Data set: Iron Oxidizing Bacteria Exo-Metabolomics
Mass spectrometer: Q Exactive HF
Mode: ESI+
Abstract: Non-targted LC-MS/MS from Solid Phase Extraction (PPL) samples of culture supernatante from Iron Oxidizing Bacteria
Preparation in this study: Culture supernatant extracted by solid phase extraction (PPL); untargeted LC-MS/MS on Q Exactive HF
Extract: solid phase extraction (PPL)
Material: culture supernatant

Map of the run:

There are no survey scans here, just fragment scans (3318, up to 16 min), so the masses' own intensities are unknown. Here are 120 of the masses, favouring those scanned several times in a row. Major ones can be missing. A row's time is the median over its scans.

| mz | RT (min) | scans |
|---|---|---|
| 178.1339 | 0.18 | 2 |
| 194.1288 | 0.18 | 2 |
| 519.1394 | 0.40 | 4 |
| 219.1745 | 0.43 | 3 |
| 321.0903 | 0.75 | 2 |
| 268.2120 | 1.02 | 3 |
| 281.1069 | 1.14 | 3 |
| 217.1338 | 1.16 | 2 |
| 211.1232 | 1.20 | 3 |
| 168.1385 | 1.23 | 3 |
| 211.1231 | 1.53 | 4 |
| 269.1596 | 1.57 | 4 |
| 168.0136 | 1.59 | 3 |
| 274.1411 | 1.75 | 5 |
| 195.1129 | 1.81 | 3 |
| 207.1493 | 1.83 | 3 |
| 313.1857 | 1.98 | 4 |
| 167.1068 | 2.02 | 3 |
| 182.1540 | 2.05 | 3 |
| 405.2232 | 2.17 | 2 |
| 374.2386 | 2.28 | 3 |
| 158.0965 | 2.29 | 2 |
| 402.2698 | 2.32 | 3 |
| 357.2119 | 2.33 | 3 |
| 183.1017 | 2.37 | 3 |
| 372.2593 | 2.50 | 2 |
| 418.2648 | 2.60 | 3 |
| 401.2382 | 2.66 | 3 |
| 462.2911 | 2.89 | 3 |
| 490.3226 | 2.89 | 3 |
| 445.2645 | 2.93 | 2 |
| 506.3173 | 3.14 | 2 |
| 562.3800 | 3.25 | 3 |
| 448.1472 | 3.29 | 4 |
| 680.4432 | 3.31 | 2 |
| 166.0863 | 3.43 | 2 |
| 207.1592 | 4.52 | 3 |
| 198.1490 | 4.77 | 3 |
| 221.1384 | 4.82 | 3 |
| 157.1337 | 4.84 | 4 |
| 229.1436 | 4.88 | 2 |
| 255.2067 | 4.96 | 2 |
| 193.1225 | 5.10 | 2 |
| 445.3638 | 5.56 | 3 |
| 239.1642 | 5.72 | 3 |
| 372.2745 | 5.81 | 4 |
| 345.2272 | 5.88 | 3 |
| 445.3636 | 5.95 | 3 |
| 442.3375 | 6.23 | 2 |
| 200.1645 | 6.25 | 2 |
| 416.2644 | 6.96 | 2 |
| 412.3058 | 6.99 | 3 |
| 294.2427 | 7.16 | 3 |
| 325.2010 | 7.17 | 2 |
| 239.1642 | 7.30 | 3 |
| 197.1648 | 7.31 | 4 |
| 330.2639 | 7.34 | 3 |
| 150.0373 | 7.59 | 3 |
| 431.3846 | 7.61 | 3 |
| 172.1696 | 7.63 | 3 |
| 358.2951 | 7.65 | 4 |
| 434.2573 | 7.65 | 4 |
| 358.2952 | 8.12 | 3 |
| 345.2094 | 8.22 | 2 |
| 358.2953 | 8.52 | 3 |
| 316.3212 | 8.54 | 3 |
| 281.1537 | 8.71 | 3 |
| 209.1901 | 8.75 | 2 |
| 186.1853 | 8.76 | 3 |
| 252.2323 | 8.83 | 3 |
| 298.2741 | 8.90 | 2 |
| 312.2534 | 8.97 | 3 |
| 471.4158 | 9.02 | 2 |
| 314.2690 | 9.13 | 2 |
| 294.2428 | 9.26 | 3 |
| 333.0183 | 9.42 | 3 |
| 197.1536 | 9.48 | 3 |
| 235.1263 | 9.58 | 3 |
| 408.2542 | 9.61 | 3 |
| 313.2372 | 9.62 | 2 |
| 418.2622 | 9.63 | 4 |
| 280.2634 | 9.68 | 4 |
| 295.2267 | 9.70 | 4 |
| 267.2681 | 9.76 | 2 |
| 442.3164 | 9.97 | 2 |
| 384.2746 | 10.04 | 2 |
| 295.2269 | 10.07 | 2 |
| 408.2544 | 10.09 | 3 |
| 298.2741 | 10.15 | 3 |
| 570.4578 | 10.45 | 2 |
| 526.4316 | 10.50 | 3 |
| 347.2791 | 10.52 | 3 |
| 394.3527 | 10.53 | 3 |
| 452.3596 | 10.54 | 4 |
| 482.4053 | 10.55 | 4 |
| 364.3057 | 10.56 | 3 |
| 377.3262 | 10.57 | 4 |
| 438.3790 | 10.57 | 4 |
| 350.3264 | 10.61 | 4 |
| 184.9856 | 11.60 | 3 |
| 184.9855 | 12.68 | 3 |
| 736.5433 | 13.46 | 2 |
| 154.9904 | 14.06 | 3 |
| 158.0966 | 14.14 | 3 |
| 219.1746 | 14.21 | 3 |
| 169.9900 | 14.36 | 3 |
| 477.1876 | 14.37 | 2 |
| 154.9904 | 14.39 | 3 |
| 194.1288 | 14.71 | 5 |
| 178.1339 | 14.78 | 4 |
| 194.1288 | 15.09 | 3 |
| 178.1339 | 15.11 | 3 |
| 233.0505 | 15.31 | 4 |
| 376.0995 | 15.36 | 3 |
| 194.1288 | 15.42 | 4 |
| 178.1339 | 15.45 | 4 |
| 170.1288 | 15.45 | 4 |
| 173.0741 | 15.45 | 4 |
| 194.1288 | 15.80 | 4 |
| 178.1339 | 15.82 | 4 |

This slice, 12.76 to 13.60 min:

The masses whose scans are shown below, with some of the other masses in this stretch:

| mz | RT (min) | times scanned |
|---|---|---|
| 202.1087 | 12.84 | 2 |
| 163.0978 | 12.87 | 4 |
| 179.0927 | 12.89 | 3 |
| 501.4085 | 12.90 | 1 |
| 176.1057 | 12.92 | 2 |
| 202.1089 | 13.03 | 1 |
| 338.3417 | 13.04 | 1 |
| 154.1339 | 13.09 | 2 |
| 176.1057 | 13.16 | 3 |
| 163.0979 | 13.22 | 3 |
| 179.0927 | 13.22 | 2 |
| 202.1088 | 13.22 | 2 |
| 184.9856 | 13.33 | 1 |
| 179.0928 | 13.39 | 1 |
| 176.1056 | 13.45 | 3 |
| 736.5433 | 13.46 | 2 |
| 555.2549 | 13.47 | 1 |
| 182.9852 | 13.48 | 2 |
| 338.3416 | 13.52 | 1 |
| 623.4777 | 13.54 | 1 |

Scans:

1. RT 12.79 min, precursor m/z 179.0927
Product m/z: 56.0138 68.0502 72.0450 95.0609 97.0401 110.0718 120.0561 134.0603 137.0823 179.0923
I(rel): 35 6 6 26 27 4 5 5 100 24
Tentative composition C8H11N4O+. Estimated probability 0.80.
Fragment ions:
56.0138 = C2H2NO+
68.0502 = C4H6N+
72.0450 = C3H6NO+
95.0609 = C5H7N2+ (C3H4N2O lost)
97.0401 = C4H5N2O+ (C4H6N2 lost)
110.0718 = C5H8N3+ (C3H3NO lost)
120.0561 = C6H6N3+ (C2H5NO lost)
137.0823 = C6H9N4+ (C2H2O lost)
179.0923 = C8H11N4O+ (precursor)

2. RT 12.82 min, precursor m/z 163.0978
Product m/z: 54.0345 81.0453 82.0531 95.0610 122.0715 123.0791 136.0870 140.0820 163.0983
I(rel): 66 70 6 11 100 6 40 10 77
Ion formula C8H11N4+; adduct and structure open. Estimated probability 1.00.
Fragment ions:
54.0345 = C3H4N+
81.0453 = C4H5N2+ (C4H6N2 lost)
95.0610 = C5H7N2+ (C3H4N2 lost)
122.0715 = C6H8N3+ (C2H3N lost)
136.0870 = C7H10N3+ (HCN lost)
163.0983 = C8H11N4+ (precursor)

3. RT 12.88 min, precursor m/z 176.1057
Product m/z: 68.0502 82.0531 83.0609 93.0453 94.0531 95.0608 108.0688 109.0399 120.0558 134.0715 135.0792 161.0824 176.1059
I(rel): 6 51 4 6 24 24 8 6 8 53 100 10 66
Low-mass fragments fit 161.0824 C8H9N4+, 134.0715 C7H8N3+, 120.0558 C6H6N3+, 68.0502 C4H6N+.

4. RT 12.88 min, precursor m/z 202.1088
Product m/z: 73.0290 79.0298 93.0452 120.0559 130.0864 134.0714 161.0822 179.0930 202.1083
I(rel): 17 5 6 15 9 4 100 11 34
Ion formula C10H12N5+; adduct and structure open. A better scan would help confirm this. Estimated probability 0.97.
Fragment ions:
79.0298 = C4H3N2+
93.0452 = C5H5N2+
120.0559 = C6H6N3+ (C4H6N2 lost)
134.0714 = C7H8N3+ (C3H4N2 lost)
161.0822 = C8H9N4+ (C2H3N lost)
202.1083 = C10H12N5+ (precursor)

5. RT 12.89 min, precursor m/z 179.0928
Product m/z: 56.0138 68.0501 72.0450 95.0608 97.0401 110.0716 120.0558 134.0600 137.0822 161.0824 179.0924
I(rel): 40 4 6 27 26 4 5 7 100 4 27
Likely formula C8H10N4O ([M+H]+, ion C8H11N4O+). Estimated probability 0.89. Likely class: Azoles.
Ranked candidates for C8H10N4O [M+H]+:
5-methyl-3-[(4-methylpyrazol-1-yl)methyl]-1,2,4-oxadiazole, Cc1cnn(Cc2noc(C)n2)c1 (11%)
5-methyl-3-[(5-methylpyrazol-1-yl)methyl]-1,2,4-oxadiazole, Cc1nc(Cn2nccc2C)no1 (5%)
5-methyl-3-[(3-methylpyrazol-1-yl)methyl]-1,2,4-oxadiazole, Cc1ccn(Cc2noc(C)n2)n1 (4%)
not listed (80%)
Fragment ions:
56.0138 = C2H2NO+
68.0501 = C4H6N+
72.0450 = C3H6NO+
95.0608 = C5H7N2+ (C3H4N2O lost)
97.0401 = C4H5N2O+ (C4H6N2 lost)
110.0716 = C5H8N3+ (C3H3NO lost)
120.0558 = C6H6N3+ (C2H5NO lost)
137.0822 = C6H9N4+ (C2H2O lost)
161.0824 = C8H9N4+ (H2O lost)
179.0924 = C8H11N4O+ (precursor)

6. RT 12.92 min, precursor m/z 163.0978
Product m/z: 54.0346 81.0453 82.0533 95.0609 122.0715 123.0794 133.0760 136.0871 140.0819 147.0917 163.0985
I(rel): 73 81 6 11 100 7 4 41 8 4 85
Ion formula C8H11N4+; adduct and structure open. Estimated probability 1.00.
Fragment ions:
54.0346 = C3H4N+
81.0453 = C4H5N2+ (C4H6N2 lost)
95.0609 = C5H7N2+ (C3H4N2 lost)
122.0715 = C6H8N3+ (C2H3N lost)
136.0871 = C7H10N3+ (HCN lost)
163.0985 = C8H11N4+ (precursor)

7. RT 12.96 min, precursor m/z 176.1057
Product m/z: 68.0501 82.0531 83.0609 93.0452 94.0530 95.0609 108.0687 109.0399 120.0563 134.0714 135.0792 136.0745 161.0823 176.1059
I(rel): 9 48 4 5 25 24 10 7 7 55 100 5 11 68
Low-mass fragments fit 161.0823 C8H9N4+, 134.0714 C7H8N3+, 120.0563 C6H6N3+, 68.0501 C4H6N+.

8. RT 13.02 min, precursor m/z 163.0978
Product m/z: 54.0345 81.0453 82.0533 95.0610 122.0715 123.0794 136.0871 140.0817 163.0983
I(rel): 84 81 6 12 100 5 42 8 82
Ion formula C8H11N4+; adduct and structure open. Estimated probability 1.00.
Fragment ions:
54.0345 = C3H4N+
81.0453 = C4H5N2+ (C4H6N2 lost)
95.0610 = C5H7N2+ (C3H4N2 lost)
122.0715 = C6H8N3+ (C2H3N lost)
136.0871 = C7H10N3+ (HCN lost)
163.0983 = C8H11N4+ (precursor)

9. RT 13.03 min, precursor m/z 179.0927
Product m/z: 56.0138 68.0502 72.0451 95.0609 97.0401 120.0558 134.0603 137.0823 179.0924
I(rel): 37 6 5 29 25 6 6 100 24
Likely formula C8H10N4O ([M+H]+, ion C8H11N4O+). Estimated probability 0.89. Likely class: Azoles.
Ranked candidates for C8H10N4O [M+H]+:
5-methyl-3-[(4-methylpyrazol-1-yl)methyl]-1,2,4-oxadiazole, Cc1cnn(Cc2noc(C)n2)c1 (11%)
5-methyl-3-[(5-methylpyrazol-1-yl)methyl]-1,2,4-oxadiazole, Cc1nc(Cn2nccc2C)no1 (5%)
5-methyl-3-[(3-methylpyrazol-1-yl)methyl]-1,2,4-oxadiazole, Cc1ccn(Cc2noc(C)n2)n1 (4%)
not listed (80%)
Fragment ions:
56.0138 = C2H2NO+
68.0502 = C4H6N+
72.0451 = C3H6NO+
95.0609 = C5H7N2+ (C3H4N2O lost)
97.0401 = C4H5N2O+ (C4H6N2 lost)
120.0558 = C6H6N3+ (C2H5NO lost)
137.0823 = C6H9N4+ (C2H2O lost)
179.0924 = C8H11N4O+ (precursor)

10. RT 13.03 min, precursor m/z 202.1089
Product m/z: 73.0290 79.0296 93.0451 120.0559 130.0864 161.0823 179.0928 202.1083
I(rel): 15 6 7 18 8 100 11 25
Ion formula C10H12N5+; adduct and structure open. Estimated probability 0.99.
Fragment ions:
79.0296 = C4H3N2+
93.0451 = C5H5N2+
120.0559 = C6H6N3+ (C4H6N2 lost)
161.0823 = C8H9N4+ (C2H3N lost)
202.1083 = C10H12N5+ (precursor)

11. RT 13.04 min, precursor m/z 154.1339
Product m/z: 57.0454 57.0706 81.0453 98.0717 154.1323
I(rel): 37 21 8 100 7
Likely formula C8H15N3 ([M+H]+, ion C8H16N3+). Estimated probability 0.95.
Fragment ions:
57.0454 = C2H5N2+ (C6H11N lost)
57.0706 = C4H9+ (C4H7N3 lost)
81.0453 = C4H5N2+ (C4H11N lost)
98.0717 = C4H8N3+ (C4H8 lost)

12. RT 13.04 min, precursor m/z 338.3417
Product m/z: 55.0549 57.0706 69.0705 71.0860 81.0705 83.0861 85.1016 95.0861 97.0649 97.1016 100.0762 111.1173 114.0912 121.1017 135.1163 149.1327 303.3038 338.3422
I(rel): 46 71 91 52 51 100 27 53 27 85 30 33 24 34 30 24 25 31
Likely the lipid FA 22:1 amide (C22H43NO, [M+H]+). Estimated probability 0.85.
Fragment ions:
55.0549 = C4H7+
57.0706 = C4H9+
69.0705 = C5H9+
71.0860 = C5H11+
81.0705 = C6H9+
83.0861 = C6H11+
85.1016 = C6H13+
95.0861 = C7H11+
97.0649 = C6H9O+
97.1016 = C7H13+
100.0762 = C5H10NO+
111.1173 = C8H15+
114.0912 = C6H12NO+
121.1017 = C9H13+
135.1163 = C10H15+
149.1327 = C11H17+
338.3422 = C22H44NO+ (precursor)

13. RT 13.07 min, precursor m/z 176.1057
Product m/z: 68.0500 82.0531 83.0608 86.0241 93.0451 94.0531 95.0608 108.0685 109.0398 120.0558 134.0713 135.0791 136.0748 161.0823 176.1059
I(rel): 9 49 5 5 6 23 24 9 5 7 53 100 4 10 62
Low-mass fragments fit 161.0823 C8H9N4+, 134.0713 C7H8N3+, 120.0558 C6H6N3+, 68.0500 C4H6N+.

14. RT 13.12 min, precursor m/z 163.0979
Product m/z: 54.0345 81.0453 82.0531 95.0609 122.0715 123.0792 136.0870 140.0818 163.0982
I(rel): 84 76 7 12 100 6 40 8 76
Ion formula C8H11N4+; adduct and structure open. Estimated probability 1.00.
Fragment ions:
54.0345 = C3H4N+
81.0453 = C4H5N2+ (C4H6N2 lost)
95.0609 = C5H7N2+ (C3H4N2 lost)
122.0715 = C6H8N3+ (C2H3N lost)
136.0870 = C7H10N3+ (HCN lost)
163.0982 = C8H11N4+ (precursor)

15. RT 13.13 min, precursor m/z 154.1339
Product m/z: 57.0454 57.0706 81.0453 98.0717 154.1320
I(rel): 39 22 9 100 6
Likely formula C8H15N3 ([M+H]+, ion C8H16N3+). Estimated probability 0.95.
Fragment ions:
57.0454 = C2H5N2+ (C6H11N lost)
57.0706 = C4H9+ (C4H7N3 lost)
81.0453 = C4H5N2+ (C4H11N lost)
98.0717 = C4H8N3+ (C4H8 lost)

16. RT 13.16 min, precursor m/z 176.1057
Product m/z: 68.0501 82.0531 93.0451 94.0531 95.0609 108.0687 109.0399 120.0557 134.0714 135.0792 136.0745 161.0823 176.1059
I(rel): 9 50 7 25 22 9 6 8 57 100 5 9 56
Low-mass fragments fit 161.0823 C8H9N4+, 134.0714 C7H8N3+, 120.0557 C6H6N3+, 68.0501 C4H6N+.

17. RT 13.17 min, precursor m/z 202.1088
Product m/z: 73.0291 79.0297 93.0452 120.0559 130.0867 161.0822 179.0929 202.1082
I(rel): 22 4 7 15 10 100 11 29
Ion formula C10H12N5+; adduct and structure open. A better scan would help confirm this. Estimated probability 0.97.
Fragment ions:
79.0297 = C4H3N2+
93.0452 = C5H5N2+
120.0559 = C6H6N3+ (C4H6N2 lost)
161.0822 = C8H9N4+ (C2H3N lost)
202.1082 = C10H12N5+ (precursor)

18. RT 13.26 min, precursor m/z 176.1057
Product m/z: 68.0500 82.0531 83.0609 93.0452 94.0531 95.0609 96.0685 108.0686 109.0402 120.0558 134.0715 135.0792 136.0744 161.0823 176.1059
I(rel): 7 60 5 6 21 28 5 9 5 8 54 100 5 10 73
Low-mass fragments fit 161.0823 C8H9N4+, 134.0715 C7H8N3+, 120.0558 C6H6N3+, 68.0500 C4H6N+.

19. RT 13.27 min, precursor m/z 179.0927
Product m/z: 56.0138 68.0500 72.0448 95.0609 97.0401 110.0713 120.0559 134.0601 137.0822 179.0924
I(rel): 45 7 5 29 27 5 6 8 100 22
Likely formula C8H10N4O ([M+H]+, ion C8H11N4O+). Estimated probability 0.89. Likely class: Azoles.
Ranked candidates for C8H10N4O [M+H]+:
5-methyl-3-[(4-methylpyrazol-1-yl)methyl]-1,2,4-oxadiazole, Cc1cnn(Cc2noc(C)n2)c1 (11%)
5-methyl-3-[(5-methylpyrazol-1-yl)methyl]-1,2,4-oxadiazole, Cc1nc(Cn2nccc2C)no1 (5%)
5-methyl-3-[(3-methylpyrazol-1-yl)methyl]-1,2,4-oxadiazole, Cc1ccn(Cc2noc(C)n2)n1 (4%)
not listed (80%)
Fragment ions:
56.0138 = C2H2NO+
68.0500 = C4H6N+
72.0448 = C3H6NO+
95.0609 = C5H7N2+ (C3H4N2O lost)
97.0401 = C4H5N2O+ (C4H6N2 lost)
110.0713 = C5H8N3+ (C3H3NO lost)
120.0559 = C6H6N3+ (C2H5NO lost)
137.0822 = C6H9N4+ (C2H2O lost)
179.0924 = C8H11N4O+ (precursor)

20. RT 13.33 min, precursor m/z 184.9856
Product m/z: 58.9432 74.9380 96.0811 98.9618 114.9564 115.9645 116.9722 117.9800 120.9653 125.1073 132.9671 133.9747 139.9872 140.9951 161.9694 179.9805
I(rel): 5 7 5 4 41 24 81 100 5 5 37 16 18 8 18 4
Reads as inorganic or metal-containing ion. Estimated probability 0.80.

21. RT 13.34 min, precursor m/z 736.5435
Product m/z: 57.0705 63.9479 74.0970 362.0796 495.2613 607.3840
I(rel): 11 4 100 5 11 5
Low-mass fragments fit 74.0970 C4H12N+, 57.0705 C4H9+.

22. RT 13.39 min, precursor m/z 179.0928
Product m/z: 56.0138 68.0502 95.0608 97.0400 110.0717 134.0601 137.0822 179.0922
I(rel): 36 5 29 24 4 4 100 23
Likely formula C8H10N4O ([M+H]+, ion C8H11N4O+). Estimated probability 0.89.
Ranked candidates for C8H10N4O [M+H]+:
5-methyl-3-[(4-methylpyrazol-1-yl)methyl]-1,2,4-oxadiazole, Cc1cnn(Cc2noc(C)n2)c1 (11%)
5-methyl-3-[(5-methylpyrazol-1-yl)methyl]-1,2,4-oxadiazole, Cc1nc(Cn2nccc2C)no1 (5%)
5-methyl-3-[(3-methylpyrazol-1-yl)methyl]-1,2,4-oxadiazole, Cc1ccn(Cc2noc(C)n2)n1 (4%)
not listed (80%)
Fragment ions:
56.0138 = C2H2NO+
68.0502 = C4H6N+
95.0608 = C5H7N2+ (C3H4N2O lost)
97.0400 = C4H5N2O+ (C4H6N2 lost)
110.0717 = C5H8N3+ (C3H3NO lost)
137.0822 = C6H9N4+ (C2H2O lost)
179.0922 = C8H11N4O+ (precursor)

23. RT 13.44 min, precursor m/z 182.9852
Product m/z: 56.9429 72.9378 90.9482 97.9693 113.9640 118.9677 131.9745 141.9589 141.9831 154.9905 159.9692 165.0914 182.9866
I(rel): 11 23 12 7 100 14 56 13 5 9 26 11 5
Reads as inorganic or metal-containing ion. Estimated probability 0.80.

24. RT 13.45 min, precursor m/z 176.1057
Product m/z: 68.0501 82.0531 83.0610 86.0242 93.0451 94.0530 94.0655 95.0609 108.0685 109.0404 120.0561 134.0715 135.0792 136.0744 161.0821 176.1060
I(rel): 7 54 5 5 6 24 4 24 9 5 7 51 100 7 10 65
Low-mass fragments fit 134.0715 C7H8N3+, 120.0561 C6H6N3+, 68.0501 C4H6N+.

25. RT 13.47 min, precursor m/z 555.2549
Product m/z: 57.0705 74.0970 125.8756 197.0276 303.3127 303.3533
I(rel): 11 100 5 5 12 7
Low-mass fragments fit 74.0970 C4H12N+, 57.0705 C4H9+.

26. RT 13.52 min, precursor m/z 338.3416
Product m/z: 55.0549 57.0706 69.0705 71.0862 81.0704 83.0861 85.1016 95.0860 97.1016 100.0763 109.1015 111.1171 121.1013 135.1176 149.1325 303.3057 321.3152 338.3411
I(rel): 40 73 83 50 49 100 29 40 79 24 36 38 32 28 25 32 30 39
Likely formula C22H43NO ([M+H]+, ion C22H44NO+). Estimated probability 0.93. Likely class: Fatty Acyls.
Fragment ions:
55.0549 = C4H7+
57.0706 = C4H9+
69.0705 = C5H9+
71.0862 = C5H11+
81.0704 = C6H9+
83.0861 = C6H11+
85.1016 = C6H13+
95.0860 = C7H11+
97.1016 = C7H13+
100.0763 = C5H10NO+
109.1015 = C8H13+
111.1171 = C8H15+
121.1013 = C9H13+
135.1176 = C10H15+
149.1325 = C11H17+
303.3057 = C22H39+ (H2O + NH3 lost)
321.3152 = C22H41O+ (NH3 lost)
338.3411 = C22H44NO+ (precursor)

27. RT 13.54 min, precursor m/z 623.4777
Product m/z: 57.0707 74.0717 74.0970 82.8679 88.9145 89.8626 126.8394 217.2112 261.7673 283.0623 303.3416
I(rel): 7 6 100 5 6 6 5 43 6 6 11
Low-mass fragments fit 74.0970 C4H12N+, 74.0717 C2H8N3+.

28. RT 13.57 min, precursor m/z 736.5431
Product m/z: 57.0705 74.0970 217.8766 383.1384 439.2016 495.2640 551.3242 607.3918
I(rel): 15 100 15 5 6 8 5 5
Low-mass fragments fit 74.0970 C4H12N+, 57.0705 C4H9+.

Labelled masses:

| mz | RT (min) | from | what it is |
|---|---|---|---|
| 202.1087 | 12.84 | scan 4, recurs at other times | probably C10H12N5+ (perhaps background, or a peak's tail) |
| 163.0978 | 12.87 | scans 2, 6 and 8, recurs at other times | C8H11N4+ (perhaps background, or a peak's tail) |
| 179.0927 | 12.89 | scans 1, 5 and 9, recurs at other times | probably C8H10N4O [M+H]+ (perhaps background, or a peak's tail) |
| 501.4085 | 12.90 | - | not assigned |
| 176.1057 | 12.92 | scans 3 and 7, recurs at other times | not assigned (perhaps background, or a peak's tail) |
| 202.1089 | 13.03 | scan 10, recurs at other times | C10H12N5+ (perhaps background, or a peak's tail) |
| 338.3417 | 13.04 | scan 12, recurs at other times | likely FA 22:1 amide, C22H43NO [M+H]+, usually a lab contaminant (perhaps background, or a peak's tail) |
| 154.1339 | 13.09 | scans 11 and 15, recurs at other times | probably C8H15N3 [M+H]+ (perhaps background, or a peak's tail) |
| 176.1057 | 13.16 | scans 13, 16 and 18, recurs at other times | not assigned (perhaps background, or a peak's tail) |
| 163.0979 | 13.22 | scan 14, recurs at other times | C8H11N4+ (perhaps background, or a peak's tail) |
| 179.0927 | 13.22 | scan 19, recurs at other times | probably C8H10N4O [M+H]+ (perhaps background, or a peak's tail) |
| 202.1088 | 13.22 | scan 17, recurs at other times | probably C10H12N5+ (perhaps background, or a peak's tail) |
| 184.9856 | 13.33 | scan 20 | probably an inorganic or metal-containing ion |
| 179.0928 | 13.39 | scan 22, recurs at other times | probably C8H10N4O [M+H]+ (perhaps background, or a peak's tail) |
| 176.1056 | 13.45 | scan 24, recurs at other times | not assigned (perhaps background, or a peak's tail) |
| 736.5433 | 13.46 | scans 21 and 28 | not assigned |
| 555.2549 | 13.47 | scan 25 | not assigned |
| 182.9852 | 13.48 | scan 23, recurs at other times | probably an inorganic or metal-containing ion (perhaps background, or a peak's tail) |
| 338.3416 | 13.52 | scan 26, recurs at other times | probably C22H43NO [M+H]+ (perhaps background, or a peak's tail) |
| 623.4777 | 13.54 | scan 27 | not assigned |